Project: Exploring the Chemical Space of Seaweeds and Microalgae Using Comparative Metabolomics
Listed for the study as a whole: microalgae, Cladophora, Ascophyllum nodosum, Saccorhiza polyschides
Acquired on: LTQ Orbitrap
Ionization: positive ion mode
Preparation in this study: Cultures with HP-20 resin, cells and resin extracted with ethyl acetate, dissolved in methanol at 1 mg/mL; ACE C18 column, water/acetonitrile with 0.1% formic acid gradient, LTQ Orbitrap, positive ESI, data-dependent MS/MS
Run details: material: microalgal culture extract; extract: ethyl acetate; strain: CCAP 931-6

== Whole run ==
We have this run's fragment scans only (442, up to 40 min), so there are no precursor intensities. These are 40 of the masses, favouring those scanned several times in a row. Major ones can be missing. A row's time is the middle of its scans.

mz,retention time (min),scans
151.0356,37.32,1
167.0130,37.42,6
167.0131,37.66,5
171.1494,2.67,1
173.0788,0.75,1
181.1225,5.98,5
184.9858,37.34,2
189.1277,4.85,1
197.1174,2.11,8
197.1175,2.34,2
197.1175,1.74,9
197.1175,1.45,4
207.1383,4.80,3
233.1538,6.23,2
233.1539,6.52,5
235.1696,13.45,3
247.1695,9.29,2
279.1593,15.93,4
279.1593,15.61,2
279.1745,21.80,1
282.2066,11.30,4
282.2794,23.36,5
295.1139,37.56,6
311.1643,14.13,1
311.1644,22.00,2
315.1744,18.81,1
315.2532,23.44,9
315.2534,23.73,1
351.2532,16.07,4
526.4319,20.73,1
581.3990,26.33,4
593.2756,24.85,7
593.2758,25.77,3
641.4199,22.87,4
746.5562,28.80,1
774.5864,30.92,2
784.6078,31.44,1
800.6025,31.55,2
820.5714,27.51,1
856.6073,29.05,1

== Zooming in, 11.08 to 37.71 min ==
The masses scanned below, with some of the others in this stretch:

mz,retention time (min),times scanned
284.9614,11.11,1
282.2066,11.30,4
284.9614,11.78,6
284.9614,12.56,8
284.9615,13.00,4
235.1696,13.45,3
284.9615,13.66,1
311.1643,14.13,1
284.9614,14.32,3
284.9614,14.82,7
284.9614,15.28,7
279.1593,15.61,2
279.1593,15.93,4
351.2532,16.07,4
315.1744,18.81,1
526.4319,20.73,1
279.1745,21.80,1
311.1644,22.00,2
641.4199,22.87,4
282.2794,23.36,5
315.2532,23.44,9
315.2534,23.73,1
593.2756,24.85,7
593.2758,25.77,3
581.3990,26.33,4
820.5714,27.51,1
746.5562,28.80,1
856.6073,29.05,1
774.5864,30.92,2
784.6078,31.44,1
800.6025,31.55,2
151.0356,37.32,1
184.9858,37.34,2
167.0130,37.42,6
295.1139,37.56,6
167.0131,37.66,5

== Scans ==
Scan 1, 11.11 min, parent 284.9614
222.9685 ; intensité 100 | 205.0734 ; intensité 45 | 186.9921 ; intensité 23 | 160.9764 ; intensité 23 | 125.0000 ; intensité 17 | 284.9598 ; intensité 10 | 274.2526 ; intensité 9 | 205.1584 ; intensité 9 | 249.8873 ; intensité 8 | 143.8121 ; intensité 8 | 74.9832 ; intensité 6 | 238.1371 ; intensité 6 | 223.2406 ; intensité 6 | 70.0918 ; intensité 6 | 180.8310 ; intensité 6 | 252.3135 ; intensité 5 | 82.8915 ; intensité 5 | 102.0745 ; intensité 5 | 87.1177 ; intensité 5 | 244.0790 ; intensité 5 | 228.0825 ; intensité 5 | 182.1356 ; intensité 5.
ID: [M+H]+ of C6H12Cl3O4P, probably Tris(2-chloroethyl) phosphate, O=P(OCCCl)(OCCCl)OCCCl. Likely class: Organic phosphoric acids and derivatives. This scan alone may not settle the call.
Structure candidates for C6H12Cl3O4P [M+H]+, most likely first:
Tris(2-chloroethyl) phosphate, O=P(OCCCl)(OCCCl)OCCCl: 87%
none of these: 13%

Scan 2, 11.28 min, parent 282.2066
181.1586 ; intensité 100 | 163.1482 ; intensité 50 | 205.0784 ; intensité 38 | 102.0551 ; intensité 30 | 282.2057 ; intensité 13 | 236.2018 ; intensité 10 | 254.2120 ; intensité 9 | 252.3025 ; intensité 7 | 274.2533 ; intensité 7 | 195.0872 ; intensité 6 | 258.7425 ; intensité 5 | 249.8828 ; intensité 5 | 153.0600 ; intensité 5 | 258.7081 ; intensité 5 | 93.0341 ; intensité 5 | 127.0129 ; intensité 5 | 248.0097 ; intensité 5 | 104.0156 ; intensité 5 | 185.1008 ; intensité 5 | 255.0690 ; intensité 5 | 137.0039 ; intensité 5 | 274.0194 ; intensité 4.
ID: Neutral losses: CH2O2 to 236.2018. Small ions: 163.1482 C12H19+, 102.0551 C4H8NO2+. Formula: undetermined. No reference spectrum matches.

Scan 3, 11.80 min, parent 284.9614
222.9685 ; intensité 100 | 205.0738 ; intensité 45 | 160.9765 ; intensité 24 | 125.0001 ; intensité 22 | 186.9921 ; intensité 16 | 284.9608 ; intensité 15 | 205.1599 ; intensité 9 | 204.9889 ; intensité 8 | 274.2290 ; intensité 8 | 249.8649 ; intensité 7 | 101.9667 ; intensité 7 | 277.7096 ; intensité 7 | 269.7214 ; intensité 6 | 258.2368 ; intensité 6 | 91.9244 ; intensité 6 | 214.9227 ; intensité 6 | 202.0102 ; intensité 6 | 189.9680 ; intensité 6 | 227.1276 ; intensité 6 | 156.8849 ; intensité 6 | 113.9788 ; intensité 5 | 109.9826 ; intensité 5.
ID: Tentatively Tris(2-chloroethyl) phosphate, O=P(OCCCl)(OCCCl)OCCCl (C6H12Cl3O4P, [M+H]+). Likely class: Organic phosphoric acids and derivatives. This scan alone may not settle the call.
Structure candidates for C6H12Cl3O4P [M+H]+, most likely first:
Tris(2-chloroethyl) phosphate, O=P(OCCCl)(OCCCl)OCCCl: 66%
none of these: 34%

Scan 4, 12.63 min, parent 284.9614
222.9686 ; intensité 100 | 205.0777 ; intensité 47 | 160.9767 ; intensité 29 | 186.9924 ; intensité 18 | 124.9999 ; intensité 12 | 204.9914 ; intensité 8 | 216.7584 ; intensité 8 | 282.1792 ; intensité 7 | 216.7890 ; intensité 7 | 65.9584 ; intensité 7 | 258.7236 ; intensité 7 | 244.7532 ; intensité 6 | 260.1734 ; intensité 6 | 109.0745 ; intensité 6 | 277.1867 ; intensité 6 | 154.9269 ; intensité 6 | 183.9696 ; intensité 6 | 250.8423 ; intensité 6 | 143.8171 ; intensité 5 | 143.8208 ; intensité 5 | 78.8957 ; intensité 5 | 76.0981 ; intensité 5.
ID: Ion formula C6H13Cl3O4P+; adduct and structure open. This scan alone may not settle the call.

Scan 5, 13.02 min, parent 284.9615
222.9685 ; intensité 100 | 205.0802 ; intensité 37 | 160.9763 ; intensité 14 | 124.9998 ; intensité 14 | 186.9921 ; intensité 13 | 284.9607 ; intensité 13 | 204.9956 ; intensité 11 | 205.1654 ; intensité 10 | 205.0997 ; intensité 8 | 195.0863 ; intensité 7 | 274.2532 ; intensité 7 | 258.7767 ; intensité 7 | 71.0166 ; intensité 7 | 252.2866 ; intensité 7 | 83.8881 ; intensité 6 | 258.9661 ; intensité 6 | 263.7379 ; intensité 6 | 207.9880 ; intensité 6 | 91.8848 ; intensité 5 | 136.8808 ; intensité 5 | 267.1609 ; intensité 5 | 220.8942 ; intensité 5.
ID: [M+H]+ of C6H12Cl3O4P, probably Tris(2-chloroethyl) phosphate, O=P(OCCCl)(OCCCl)OCCCl. Likely class: Organic phosphoric acids and derivatives. This scan alone may not settle the call.
Structure candidates for C6H12Cl3O4P [M+H]+, most likely first:
Tris(2-chloroethyl) phosphate, O=P(OCCCl)(OCCCl)OCCCl: 87%
none of these: 13%
Annotated peaks:
284.9607: C6H13Cl3O4P+ precursor
204.9956: C6H12Cl3O+ loss of HPO3

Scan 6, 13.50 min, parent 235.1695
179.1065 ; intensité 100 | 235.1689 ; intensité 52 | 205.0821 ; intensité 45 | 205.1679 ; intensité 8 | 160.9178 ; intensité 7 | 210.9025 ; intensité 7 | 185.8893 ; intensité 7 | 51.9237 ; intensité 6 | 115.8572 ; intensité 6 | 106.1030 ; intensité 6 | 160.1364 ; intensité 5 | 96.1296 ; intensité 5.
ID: Tentative composition C15H23O2+.
Annotated peaks:
235.1689: C15H23O2+ precursor
179.1065: C11H15O2+ loss of C4H8

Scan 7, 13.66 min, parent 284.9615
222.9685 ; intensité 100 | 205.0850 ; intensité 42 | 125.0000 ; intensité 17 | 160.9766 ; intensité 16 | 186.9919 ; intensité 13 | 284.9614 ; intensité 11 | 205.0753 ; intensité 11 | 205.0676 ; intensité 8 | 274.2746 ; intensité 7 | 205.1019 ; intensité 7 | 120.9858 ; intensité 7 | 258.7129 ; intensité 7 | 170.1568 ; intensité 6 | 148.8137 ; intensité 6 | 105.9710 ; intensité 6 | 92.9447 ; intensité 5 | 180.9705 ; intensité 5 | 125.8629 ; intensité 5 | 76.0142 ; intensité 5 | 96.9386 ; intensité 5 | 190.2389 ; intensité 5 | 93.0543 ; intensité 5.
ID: [M+H]+ of C6H12Cl3O4P, probably Tris(2-chloroethyl) phosphate, O=P(OCCCl)(OCCCl)OCCCl. Likely class: Organic phosphoric acids and derivatives.
Structure candidates for C6H12Cl3O4P [M+H]+, most likely first:
Tris(2-chloroethyl) phosphate, O=P(OCCCl)(OCCCl)OCCCl: 71%
none of these: 29%

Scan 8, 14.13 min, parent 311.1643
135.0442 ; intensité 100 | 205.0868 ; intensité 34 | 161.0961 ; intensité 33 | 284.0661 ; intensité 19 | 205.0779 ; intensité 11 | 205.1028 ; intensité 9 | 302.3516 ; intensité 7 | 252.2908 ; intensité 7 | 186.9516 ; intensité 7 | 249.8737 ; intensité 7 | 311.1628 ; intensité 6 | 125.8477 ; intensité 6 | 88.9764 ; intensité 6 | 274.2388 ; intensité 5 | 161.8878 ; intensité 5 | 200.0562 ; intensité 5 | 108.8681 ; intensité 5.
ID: [M+H]+ of C20H22O3, probably Avobenzone, COc1ccc(C(=O)CC(=O)c2ccc(C(C)(C)C)cc2)cc1. Likely class: Linear 1,3-diarylpropanoids. This scan alone may not settle the call.
Structure candidates for C20H22O3 [M+H]+, most likely first:
Avobenzone, COc1ccc(C(=O)CC(=O)c2ccc(C(C)(C)C)cc2)cc1: 84%
none of these: 16%
Annotated peaks:
311.1628: C20H23O3+ precursor
161.0961: C11H13O+ (piece *C(=O)c1ccc(C(C)(C)C)cc1)
135.0442: C8H7O2+ methylenedioxybenzyl or methoxybenzoyl

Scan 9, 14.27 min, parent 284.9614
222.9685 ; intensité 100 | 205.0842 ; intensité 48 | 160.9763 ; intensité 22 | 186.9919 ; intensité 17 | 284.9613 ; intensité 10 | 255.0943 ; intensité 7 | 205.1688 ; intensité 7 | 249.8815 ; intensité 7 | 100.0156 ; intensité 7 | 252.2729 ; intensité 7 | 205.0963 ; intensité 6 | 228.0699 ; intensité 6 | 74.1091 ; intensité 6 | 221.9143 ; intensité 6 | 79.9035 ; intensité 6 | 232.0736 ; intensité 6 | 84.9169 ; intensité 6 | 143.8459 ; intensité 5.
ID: [M+H]+ of C6H12Cl3O4P, probably Tris(2-chloroethyl) phosphate, O=P(OCCCl)(OCCCl)OCCCl.
Structure candidates for C6H12Cl3O4P [M+H]+, most likely first:
Tris(2-chloroethyl) phosphate, O=P(OCCCl)(OCCCl)OCCCl: 71%
none of these: 29%

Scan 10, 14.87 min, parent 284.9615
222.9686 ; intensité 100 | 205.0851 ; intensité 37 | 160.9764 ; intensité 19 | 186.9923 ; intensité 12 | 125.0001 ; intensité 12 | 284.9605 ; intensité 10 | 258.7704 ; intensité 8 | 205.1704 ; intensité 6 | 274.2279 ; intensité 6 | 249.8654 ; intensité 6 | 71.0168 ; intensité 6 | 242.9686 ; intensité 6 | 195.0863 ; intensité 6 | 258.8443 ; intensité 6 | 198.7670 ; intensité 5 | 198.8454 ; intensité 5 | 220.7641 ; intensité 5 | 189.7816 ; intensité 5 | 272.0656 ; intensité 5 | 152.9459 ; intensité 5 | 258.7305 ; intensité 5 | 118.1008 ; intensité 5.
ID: Tentatively Tris(2-chloroethyl) phosphate, O=P(OCCCl)(OCCCl)OCCCl (C6H12Cl3O4P, [M+H]+). Likely class: Organic phosphoric acids and derivatives.
Structure candidates for C6H12Cl3O4P [M+H]+, most likely first:
Tris(2-chloroethyl) phosphate, O=P(OCCCl)(OCCCl)OCCCl: 58%
none of these: 42%

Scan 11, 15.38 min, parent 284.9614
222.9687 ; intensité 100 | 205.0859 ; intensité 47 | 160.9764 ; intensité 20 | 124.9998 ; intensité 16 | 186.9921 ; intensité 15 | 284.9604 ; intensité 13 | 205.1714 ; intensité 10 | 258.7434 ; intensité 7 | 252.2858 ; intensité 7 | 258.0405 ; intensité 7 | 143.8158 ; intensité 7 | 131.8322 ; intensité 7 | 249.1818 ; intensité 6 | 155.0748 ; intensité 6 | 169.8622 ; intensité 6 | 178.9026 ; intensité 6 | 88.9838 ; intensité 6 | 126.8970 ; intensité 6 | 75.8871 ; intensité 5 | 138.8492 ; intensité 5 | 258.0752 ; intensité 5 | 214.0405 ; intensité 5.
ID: [M+H]+ of C6H12Cl3O4P, probably Tris(2-chloroethyl) phosphate, O=P(OCCCl)(OCCCl)OCCCl. Likely class: Organic phosphoric acids and derivatives.
Structure candidates for C6H12Cl3O4P [M+H]+, most likely first:
Tris(2-chloroethyl) phosphate, O=P(OCCCl)(OCCCl)OCCCl: 71%
none of these: 29%

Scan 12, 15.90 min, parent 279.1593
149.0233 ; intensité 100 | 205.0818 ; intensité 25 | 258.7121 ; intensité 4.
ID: [M+H]+ of C16H22O4; a weak lead is Dibutyl phthalate, CCCCOC(=O)c1ccccc1C(=O)OCCCC or something close to it. Likely class: Benzene and substituted derivatives.
Structure candidates for C16H22O4 [M+H]+, most likely first:
Dibutyl phthalate, CCCCOC(=O)c1ccccc1C(=O)OCCCC: 39%
Butyl isobutyl phthalate, CCCCOC(=O)c1ccccc1C(=O)OCC(C)C: 14%
Diisobutyl phthalate, CC(C)COC(=O)c1ccccc1C(=O)OCC(C)C: 6%
none of these: 41%
Annotated peaks:
149.0233: C8H5O3+

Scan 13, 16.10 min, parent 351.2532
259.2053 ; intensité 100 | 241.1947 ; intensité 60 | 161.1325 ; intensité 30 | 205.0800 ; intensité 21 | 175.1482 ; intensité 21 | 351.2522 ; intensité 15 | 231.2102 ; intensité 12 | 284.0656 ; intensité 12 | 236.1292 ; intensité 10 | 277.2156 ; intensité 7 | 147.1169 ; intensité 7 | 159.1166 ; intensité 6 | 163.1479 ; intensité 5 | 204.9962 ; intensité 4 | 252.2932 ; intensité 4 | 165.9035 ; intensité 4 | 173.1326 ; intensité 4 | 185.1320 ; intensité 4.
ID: Ion formula C21H35O4+; adduct and structure open.
Annotated peaks:
351.2522: C21H35O4+ precursor
277.2156: C18H29O2+ loss of C3H6O2
259.2053: C18H27O+ loss of C3H8O3
241.1947: C18H25+
231.2102: C17H27+
185.1320: C14H17+
175.1482: C13H19+
173.1326: C13H17+
163.1479: C12H19+
161.1325: C12H17+
159.1166: C12H15+
147.1169: C11H15+

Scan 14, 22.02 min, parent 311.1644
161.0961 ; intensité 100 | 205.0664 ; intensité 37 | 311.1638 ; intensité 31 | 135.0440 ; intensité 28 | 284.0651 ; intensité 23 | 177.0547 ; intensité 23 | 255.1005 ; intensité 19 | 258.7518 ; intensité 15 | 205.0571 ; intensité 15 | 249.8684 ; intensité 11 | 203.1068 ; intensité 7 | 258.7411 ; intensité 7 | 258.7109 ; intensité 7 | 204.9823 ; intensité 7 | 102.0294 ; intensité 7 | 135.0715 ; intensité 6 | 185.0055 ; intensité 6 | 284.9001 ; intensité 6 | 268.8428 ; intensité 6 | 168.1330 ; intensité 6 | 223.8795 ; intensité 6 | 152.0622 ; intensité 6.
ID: Tentatively Avobenzone, COc1ccc(C(=O)CC(=O)c2ccc(C(C)(C)C)cc2)cc1 (C20H22O3, [M+H]+). Likely class: Linear 1,3-diarylpropanoids.
Structure candidates for C20H22O3 [M+H]+, most likely first:
Avobenzone, COc1ccc(C(=O)CC(=O)c2ccc(C(C)(C)C)cc2)cc1: 58%
none of these: 42%
Annotated peaks:
311.1638: C20H23O3+ precursor
203.1068: C13H15O2+
177.0547: C10H9O3+
161.0961: C11H13O+
135.0440: C8H7O2+

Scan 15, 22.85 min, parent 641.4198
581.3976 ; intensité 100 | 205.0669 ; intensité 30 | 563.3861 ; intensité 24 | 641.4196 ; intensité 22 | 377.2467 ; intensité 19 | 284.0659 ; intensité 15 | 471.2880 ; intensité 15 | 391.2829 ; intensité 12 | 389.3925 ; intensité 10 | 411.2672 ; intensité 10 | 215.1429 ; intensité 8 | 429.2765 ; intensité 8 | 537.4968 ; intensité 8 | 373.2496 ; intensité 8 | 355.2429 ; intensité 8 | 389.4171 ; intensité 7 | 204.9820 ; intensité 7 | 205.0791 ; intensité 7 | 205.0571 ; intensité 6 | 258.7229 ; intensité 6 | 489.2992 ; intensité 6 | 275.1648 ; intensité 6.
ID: Tentative composition C42H57O5+.
Structure candidates for C42H58O6 [M+H-H2O]+, most likely first:
Fucoxanthin, CC(=O)OC1CC(C)(C)C(=C=CC(C)=CC=CC(C)=CC=CC=C(C)C=CC=C(C)C(=O)CC23OC2(C)CC(O)CC3(C)C)C(C)(O)C1: 25%
none of these: 75%
Annotated peaks:
641.4196: C42H57O5+ precursor
581.3976: C40H53O3+ loss of C2H4O2
489.2992: C32H41O4+
471.2880: C32H39O3+
411.2672: C30H35O+
377.2467: C26H33O2+
355.2429: C27H31+
275.1648: C17H23O3+
215.1429: C15H19O+

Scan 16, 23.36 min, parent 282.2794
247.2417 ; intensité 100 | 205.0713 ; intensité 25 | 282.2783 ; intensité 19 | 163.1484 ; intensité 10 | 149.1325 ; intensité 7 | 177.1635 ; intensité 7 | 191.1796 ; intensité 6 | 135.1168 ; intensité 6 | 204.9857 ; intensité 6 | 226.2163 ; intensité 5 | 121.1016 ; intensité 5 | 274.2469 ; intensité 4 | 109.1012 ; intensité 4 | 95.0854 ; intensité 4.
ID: Ion formula C18H36NO+; adduct and structure open. This scan alone may not settle the call.
Annotated peaks:
282.2783: C18H36NO+ precursor
247.2417: C18H31+ loss of H2O + NH3
226.2163: C14H28NO+ loss of C4H8
149.1325: C11H17+
135.1168: C10H15+
121.1016: C9H13+
109.1012: C8H13+
95.0854: C7H11+

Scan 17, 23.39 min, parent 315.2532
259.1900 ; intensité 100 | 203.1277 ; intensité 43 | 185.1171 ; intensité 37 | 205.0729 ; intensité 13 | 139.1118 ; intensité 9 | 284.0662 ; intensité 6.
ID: C18H34O4, [M+H]+: Dibutyl sebacate or an isomer (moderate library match). CCCCOC(=O)CCCCCCCCC(=O)OCCCC.
Annotated peaks:
259.1900: C14H27O4+ loss of C4H8
203.1277: C10H19O4+
185.1171: C10H17O3+
139.1118: C9H15O+

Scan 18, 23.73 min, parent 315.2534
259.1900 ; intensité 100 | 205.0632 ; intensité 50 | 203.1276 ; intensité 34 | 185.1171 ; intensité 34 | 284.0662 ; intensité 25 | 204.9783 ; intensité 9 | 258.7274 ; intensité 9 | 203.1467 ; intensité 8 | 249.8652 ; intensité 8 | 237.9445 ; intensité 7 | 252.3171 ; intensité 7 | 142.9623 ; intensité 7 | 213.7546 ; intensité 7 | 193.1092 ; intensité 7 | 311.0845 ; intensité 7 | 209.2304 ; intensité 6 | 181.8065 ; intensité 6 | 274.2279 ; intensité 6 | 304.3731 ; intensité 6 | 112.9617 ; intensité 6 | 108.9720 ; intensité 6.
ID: Tentatively Dibutyl sebacate, CCCCOC(=O)CCCCCCCCC(=O)OCCCC (C18H34O4, [M+H]+). Likely class: Fatty Acyls. This scan alone may not settle the call.
Structure candidates for C18H34O4 [M+H]+, most likely first:
Dibutyl sebacate, CCCCOC(=O)CCCCCCCCC(=O)OCCCC: 54%
none of these: 46%
Annotated peaks:
259.1900: C14H27O4+ loss of C4H8
203.1276: C10H19O4+
185.1171: C10H17O3+

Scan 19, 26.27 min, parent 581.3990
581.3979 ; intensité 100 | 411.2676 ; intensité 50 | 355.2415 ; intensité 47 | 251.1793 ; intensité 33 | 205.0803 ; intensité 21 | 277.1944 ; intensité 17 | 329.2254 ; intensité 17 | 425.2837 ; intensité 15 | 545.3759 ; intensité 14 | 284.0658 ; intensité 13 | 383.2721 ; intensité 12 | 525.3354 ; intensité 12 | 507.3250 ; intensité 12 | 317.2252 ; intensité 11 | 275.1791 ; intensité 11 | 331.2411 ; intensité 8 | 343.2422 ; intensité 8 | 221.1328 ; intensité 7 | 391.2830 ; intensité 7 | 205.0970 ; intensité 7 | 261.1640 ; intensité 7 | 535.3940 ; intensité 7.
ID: Likely formula C40H52O3 ([M+H]+, ion C40H53O3+).
Annotated peaks:
581.3979: C40H53O3+ precursor
535.3940: C39H51O+ loss of CH2O2
525.3354: C36H45O3+ loss of C4H8
507.3250: C36H43O2+ loss of C4H10O
425.2837: C31H37O+
411.2676: C30H35O+
355.2415: C27H31+
343.2422: C26H31+
331.2411: C25H31+
329.2254: C25H29+
277.1944: C21H25+
275.1791: C21H23+
261.1640: C20H21+
251.1793: C19H23+
221.1328: C17H17+

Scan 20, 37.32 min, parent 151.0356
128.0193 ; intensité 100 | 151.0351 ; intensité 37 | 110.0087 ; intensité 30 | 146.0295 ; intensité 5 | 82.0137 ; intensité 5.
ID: Reads as magnesium adduct ion (MgC5H7N2O2+).

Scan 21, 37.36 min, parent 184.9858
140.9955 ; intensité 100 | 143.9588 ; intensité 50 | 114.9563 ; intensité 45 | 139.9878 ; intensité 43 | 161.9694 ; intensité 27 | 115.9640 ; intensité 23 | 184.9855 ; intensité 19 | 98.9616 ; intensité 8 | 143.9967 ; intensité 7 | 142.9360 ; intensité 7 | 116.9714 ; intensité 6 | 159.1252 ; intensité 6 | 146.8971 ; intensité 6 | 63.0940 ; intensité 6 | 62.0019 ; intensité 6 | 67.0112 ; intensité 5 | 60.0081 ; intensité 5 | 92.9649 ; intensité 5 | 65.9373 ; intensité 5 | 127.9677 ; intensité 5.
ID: Likely inorganic or metal-containing ion.

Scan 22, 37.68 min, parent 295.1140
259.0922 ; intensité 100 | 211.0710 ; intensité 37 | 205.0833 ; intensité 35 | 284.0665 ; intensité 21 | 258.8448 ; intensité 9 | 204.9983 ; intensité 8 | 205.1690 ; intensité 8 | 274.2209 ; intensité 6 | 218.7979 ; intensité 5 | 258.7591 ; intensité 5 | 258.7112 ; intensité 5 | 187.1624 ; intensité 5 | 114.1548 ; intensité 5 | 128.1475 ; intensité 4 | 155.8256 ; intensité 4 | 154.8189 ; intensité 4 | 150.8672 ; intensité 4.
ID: Tentative composition C10H19N2O8+. This scan alone may not settle the call.
Annotated peaks:
259.0922: C10H15N2O6+ loss of 2 H2O
211.0710: C9H11N2O4+

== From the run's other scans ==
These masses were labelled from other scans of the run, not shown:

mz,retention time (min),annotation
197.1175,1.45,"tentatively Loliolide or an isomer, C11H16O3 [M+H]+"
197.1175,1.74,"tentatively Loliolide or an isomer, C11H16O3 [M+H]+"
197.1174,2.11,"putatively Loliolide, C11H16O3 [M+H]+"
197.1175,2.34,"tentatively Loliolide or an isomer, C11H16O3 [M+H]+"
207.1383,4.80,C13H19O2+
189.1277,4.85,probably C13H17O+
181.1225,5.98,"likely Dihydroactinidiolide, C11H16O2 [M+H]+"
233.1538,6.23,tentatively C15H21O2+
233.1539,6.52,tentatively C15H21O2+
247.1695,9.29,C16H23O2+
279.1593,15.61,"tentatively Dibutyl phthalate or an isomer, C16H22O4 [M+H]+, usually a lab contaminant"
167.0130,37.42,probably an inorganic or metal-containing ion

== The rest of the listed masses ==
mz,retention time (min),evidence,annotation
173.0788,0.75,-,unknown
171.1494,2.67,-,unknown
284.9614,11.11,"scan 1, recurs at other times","likely Tris(2-chloroethyl) phosphate, C6H12Cl3O4P [M+H]+, usually a lab contaminant (perhaps background, or a peak's tail)"
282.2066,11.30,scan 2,unknown
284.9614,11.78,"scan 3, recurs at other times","tentatively Tris(2-chloroethyl) phosphate, C6H12Cl3O4P [M+H]+, usually a lab contaminant (perhaps background, or a peak's tail)"
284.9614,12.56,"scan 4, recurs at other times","probably C6H13Cl3O4P+ (perhaps background, or a peak's tail)"
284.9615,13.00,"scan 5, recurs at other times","likely Tris(2-chloroethyl) phosphate, C6H12Cl3O4P [M+H]+, usually a lab contaminant (perhaps background, or a peak's tail)"
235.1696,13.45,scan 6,tentatively C15H23O2+
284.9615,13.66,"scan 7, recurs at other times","likely Tris(2-chloroethyl) phosphate, C6H12Cl3O4P [M+H]+, usually a lab contaminant (perhaps background, or a peak's tail)"
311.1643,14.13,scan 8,"likely Avobenzone, C20H22O3 [M+H]+"
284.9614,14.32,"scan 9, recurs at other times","likely Tris(2-chloroethyl) phosphate, C6H12Cl3O4P [M+H]+, usually a lab contaminant (perhaps background, or a peak's tail)"
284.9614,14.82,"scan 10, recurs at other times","tentatively Tris(2-chloroethyl) phosphate, C6H12Cl3O4P [M+H]+, usually a lab contaminant (perhaps background, or a peak's tail)"
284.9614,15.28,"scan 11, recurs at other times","likely Tris(2-chloroethyl) phosphate, C6H12Cl3O4P [M+H]+, usually a lab contaminant (perhaps background, or a peak's tail)"
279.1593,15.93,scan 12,"tentatively Dibutyl phthalate or an isomer, C16H22O4 [M+H]+, usually a lab contaminant"
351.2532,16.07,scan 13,C21H35O4+
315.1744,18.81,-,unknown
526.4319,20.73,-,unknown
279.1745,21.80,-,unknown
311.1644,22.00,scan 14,"tentatively Avobenzone, C20H22O3 [M+H]+"
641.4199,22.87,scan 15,tentatively C42H57O5+
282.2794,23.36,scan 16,probably C18H36NO+
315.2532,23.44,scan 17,"tentatively Dibutyl sebacate or an isomer, C18H34O4 [M+H]+, usually a lab contaminant"
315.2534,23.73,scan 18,"tentatively Dibutyl sebacate, C18H34O4 [M+H]+, usually a lab contaminant"
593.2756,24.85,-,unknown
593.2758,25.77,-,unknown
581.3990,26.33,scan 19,probably C40H52O3 [M+H]+
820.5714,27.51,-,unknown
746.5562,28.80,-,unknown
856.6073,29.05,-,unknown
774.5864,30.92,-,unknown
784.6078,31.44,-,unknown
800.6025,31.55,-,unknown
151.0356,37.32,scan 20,probably a magnesium adduct ion
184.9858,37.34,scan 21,probably an inorganic or metal-containing ion
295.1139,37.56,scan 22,tentatively C10H19N2O8+
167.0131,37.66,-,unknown